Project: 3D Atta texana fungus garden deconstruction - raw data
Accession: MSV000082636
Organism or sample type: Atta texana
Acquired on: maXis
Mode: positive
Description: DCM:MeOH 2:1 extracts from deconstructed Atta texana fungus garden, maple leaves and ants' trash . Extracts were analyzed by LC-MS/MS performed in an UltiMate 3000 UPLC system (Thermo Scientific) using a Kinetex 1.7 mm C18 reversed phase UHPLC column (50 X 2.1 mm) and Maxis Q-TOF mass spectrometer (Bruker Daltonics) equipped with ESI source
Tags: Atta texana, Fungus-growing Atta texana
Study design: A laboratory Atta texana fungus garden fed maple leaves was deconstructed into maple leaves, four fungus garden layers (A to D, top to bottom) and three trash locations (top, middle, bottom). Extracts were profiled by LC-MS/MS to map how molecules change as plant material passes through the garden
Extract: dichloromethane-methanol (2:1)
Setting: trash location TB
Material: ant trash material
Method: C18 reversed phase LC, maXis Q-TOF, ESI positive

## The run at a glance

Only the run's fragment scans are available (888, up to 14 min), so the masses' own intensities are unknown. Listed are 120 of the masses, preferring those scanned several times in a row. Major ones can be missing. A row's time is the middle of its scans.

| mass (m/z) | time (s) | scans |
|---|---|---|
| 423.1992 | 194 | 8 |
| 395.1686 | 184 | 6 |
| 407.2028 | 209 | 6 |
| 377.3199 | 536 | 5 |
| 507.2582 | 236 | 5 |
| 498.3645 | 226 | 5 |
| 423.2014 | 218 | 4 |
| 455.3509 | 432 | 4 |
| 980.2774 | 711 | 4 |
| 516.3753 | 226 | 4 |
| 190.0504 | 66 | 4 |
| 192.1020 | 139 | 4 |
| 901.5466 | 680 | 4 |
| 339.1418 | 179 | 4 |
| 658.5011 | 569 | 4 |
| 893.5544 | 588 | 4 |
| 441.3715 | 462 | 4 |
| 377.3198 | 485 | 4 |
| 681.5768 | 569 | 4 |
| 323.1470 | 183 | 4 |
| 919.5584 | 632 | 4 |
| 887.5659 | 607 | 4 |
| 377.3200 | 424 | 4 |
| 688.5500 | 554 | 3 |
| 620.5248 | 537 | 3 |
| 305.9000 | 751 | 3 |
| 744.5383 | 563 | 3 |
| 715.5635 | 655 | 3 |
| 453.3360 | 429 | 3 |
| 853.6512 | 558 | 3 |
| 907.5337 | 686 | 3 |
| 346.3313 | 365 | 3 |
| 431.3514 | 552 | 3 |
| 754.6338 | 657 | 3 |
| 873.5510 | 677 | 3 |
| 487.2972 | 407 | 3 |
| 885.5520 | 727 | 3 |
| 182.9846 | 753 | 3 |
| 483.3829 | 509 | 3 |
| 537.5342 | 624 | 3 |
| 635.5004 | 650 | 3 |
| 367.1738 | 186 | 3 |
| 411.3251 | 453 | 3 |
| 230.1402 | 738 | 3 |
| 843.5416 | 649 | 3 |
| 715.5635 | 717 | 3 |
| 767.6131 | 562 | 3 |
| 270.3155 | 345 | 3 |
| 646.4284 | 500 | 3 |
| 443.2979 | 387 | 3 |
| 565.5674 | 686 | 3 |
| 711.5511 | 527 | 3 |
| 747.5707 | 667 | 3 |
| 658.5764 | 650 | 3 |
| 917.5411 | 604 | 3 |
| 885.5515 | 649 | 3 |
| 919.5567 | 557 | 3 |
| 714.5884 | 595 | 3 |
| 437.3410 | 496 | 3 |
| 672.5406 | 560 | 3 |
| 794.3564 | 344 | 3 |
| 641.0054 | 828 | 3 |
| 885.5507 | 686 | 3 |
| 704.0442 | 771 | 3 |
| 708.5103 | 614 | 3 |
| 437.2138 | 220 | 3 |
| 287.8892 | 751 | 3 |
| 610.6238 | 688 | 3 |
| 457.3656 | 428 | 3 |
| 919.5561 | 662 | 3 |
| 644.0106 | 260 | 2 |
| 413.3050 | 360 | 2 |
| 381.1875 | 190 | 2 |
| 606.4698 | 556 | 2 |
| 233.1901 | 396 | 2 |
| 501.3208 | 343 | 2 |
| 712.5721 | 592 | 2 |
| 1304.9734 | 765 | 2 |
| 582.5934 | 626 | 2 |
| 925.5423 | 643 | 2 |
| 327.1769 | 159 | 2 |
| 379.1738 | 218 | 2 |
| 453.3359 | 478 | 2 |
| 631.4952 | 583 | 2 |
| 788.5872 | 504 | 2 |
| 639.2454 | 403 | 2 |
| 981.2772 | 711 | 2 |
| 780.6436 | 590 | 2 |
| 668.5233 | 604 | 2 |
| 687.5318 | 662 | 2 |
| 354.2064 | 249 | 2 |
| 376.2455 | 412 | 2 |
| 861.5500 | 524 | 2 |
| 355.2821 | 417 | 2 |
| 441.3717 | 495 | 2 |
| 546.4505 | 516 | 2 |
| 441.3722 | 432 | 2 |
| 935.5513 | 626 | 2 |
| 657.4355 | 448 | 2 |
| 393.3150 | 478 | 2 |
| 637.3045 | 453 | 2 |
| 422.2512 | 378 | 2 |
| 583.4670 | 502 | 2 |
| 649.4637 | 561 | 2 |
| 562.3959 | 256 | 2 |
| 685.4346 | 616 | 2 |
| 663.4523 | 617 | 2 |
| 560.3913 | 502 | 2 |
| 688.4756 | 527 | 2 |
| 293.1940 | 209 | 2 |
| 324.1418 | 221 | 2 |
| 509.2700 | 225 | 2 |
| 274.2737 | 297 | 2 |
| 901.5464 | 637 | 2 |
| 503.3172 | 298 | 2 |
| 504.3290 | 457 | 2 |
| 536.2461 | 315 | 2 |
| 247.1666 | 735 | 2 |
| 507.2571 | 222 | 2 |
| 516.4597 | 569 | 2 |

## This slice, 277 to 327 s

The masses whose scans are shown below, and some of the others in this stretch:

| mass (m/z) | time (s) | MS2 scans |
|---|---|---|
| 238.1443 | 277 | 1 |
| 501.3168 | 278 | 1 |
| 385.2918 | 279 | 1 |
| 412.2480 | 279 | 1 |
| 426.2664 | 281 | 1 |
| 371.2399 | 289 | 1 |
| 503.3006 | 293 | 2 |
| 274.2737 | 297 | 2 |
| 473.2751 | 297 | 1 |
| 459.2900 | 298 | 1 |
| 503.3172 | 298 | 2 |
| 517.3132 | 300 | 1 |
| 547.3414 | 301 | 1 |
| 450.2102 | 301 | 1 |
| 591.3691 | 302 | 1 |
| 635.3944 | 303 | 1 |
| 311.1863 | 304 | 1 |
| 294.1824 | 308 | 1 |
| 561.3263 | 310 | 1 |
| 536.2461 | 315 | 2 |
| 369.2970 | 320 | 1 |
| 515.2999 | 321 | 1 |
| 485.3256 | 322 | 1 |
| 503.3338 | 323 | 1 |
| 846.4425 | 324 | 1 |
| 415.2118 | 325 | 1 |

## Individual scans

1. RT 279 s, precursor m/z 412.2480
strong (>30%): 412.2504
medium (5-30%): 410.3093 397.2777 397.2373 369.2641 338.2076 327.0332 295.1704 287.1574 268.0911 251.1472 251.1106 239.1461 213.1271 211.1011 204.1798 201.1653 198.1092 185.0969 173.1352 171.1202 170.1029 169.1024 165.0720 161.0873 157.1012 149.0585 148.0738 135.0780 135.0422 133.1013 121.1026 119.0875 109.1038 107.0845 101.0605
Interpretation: Tentative composition C25H34NO4+.

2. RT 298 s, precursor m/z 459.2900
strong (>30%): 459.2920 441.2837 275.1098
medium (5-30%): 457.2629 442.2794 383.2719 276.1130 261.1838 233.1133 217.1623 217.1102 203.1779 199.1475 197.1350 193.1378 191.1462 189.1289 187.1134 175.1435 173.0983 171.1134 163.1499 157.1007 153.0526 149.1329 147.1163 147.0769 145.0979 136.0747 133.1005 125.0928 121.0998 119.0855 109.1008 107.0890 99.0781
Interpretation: Fragments with one fitting formula: 157.1007 C12H13+, 149.1329 C11H17+, 147.1163 C11H15+, 133.1005 C10H13+, 119.0855 C9H11+, 109.1008 C8H13+. Formula: undetermined. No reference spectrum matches.

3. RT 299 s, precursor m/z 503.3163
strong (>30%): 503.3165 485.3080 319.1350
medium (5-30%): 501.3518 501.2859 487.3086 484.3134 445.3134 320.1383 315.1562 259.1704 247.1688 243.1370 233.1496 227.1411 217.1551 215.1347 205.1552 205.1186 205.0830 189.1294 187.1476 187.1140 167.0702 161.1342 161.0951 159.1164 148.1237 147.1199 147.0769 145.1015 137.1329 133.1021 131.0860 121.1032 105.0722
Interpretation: Fragments with one fitting formula: 159.1164 C12H15+, 145.1015 C11H13+, 137.1329 C10H17+, 131.0860 C10H11+. Formula: undetermined. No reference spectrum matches.

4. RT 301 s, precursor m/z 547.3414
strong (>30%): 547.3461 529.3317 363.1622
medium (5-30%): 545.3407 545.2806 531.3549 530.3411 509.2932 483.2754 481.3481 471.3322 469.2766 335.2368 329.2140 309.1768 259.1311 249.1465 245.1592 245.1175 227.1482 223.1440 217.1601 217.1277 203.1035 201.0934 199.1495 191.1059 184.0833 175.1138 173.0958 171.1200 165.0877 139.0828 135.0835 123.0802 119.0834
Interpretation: Tentative composition C36H43N4O+. Estimated probability 0.60.
Peaks:
530.3411 C36H42N4+•
529.3317 C36H41N4+ (H2O lost)
363.1622 C26H21NO+•
335.2368 C24H31O+
173.0958 C12H13O+
123.0802 C8H11O+

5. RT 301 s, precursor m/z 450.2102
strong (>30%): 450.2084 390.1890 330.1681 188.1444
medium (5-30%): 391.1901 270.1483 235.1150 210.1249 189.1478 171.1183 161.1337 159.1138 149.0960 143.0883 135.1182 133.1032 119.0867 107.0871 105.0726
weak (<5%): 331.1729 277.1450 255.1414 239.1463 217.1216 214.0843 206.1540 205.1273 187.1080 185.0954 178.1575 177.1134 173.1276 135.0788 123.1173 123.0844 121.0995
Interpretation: Losses from the precursor: C2H4O2 to 390.1890, C6H12O6 to 270.1483. Fragments with one fitting formula: 149.0960 C10H13O+. Formula: undetermined. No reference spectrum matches.

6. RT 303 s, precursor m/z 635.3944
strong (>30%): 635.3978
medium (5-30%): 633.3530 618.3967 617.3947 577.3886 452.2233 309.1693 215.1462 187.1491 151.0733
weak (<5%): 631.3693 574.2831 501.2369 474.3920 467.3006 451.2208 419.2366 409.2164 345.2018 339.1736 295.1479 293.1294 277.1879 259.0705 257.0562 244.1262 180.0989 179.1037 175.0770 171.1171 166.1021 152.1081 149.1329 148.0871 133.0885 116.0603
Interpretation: Fragments with one fitting formula: 171.1171 C13H15+, 149.1329 C11H17+. Formula: undetermined. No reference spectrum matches.

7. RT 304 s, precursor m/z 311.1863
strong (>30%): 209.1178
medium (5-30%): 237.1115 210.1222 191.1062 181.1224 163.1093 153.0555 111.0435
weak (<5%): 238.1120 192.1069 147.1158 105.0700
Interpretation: Ion C17H27O5+, likely [M+H]+ of C17H26O5; structure open. A better scan would help confirm this. Estimated probability 0.80.
Peaks:
237.1115 C13H17O4+ (C4H10O lost)
209.1178 C12H17O3+
191.1062 C12H15O2+
181.1224 C11H17O2+
111.0435 C6H7O2+

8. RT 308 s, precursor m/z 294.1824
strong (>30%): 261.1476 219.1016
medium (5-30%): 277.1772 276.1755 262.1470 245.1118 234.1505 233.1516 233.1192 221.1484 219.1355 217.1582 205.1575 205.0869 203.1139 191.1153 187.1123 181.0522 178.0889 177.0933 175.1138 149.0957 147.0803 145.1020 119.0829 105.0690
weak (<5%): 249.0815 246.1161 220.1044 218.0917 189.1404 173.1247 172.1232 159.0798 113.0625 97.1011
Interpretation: Fragments with one fitting formula: 105.0690 C8H9+. Candidate ion formulas, none certain: C13H29NO4P+, score 0.12. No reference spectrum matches.

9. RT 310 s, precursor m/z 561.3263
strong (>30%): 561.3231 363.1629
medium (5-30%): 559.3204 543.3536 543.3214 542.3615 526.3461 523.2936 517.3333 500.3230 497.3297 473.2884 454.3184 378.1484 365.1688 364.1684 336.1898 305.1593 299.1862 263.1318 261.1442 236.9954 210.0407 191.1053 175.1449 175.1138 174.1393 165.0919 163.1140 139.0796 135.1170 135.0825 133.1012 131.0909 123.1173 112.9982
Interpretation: Fragments with one fitting formula: 135.1170 C10H15+, 133.1012 C10H13+, 123.1173 C9H15+. Formula: undetermined. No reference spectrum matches.

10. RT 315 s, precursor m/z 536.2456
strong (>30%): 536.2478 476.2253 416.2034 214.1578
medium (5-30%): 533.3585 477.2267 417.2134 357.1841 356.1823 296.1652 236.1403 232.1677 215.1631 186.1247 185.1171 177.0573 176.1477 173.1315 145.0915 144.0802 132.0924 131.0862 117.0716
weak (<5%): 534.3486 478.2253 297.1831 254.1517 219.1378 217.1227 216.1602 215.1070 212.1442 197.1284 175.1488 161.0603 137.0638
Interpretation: Losses from the precursor: C2H4O2 to 476.2253, C6H12O6 to 356.1823. Fragments with one fitting formula: 173.1315 C13H17+, 144.0802 C10H10N+, 131.0862 C10H11+. Formula: undetermined. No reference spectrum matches.

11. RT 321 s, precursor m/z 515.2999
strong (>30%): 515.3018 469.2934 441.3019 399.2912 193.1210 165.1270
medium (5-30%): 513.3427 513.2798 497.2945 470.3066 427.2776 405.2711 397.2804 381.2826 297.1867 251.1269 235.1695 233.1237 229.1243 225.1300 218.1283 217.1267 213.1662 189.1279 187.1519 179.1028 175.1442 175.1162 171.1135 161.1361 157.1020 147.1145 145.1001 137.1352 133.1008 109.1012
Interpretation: The ion is C30H43O7+.

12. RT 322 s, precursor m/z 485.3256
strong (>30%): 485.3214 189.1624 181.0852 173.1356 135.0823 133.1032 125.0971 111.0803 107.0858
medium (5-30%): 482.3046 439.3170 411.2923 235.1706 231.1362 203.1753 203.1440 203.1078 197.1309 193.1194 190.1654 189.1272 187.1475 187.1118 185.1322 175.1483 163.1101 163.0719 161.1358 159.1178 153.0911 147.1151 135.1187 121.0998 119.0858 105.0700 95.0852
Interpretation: The ion is C30H45O5+.

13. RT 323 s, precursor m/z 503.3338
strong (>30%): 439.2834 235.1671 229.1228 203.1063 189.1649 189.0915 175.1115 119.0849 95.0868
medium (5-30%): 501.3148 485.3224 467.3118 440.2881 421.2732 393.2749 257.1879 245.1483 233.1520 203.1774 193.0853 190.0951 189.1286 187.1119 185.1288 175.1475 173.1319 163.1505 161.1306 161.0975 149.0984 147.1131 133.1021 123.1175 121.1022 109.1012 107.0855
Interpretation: The ion is C30H47O6+. A better scan would help confirm this.

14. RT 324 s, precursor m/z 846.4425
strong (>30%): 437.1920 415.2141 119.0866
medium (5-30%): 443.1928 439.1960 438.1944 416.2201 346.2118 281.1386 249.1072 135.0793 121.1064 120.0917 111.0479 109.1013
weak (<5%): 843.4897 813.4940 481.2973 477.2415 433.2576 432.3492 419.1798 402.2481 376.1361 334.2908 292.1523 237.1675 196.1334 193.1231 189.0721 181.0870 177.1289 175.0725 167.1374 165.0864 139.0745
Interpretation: Tentative composition C48H64NO12+. This ion alone may not settle the call.

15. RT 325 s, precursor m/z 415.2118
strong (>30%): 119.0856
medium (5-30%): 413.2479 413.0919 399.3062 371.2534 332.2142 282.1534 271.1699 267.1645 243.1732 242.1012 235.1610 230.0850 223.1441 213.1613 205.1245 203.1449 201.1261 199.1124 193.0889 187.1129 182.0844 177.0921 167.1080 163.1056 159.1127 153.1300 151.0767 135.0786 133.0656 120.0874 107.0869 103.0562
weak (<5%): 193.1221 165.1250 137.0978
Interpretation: Ion C24H31O6+, likely [M+H]+ of C24H30O6; structure open. Estimated probability 0.79.
Peaks:
271.1699 C18H23O2+
243.1732 C17H23O+
199.1124 C14H15O+
193.1221 C12H17O2+
133.0656 C9H9O+
119.0856 C9H11+

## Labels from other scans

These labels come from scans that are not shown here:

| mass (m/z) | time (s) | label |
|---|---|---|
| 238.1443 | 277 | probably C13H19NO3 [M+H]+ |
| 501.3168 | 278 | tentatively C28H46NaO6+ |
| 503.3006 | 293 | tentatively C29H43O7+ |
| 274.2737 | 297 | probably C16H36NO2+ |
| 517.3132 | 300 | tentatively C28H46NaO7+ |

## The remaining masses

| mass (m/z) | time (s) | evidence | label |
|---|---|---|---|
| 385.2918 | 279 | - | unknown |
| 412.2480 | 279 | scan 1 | tentatively C25H34NO4+ |
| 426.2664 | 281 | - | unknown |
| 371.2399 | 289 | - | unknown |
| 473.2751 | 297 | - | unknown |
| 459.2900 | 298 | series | probably an ethoxylated polymer, one of a series with steps of C2H4O |
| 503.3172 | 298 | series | probably an ethoxylated polymer, one of a series with steps of C2H4O |
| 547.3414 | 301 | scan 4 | tentatively C36H43N4O+ |
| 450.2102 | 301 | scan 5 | unknown |
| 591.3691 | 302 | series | probably an ethoxylated polymer, one of a series with steps of C2H4O |
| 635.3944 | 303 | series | probably an ethoxylated polymer, one of a series with steps of C2H4O |
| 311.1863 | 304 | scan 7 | probably C17H26O5 [M+H]+ |
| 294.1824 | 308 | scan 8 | unknown |
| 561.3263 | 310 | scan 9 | unknown |
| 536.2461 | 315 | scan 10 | unknown |
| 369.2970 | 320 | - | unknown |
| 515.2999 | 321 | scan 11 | probably C30H43O7+ |
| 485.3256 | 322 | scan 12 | probably C30H45O5+ |
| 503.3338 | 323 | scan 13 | probably C30H47O6+ |
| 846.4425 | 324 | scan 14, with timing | probably [2M+NH4]+ of the molecule that gives 415.2118 (C24H30O6) |
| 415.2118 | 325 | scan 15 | probably C24H30O6 [M+H]+ |

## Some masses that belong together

- At 325 s, 2 masses probably come from one molecule, C24H30O6: 415.2118 [M+H]+ and 846.4425 [2M+NH4]+.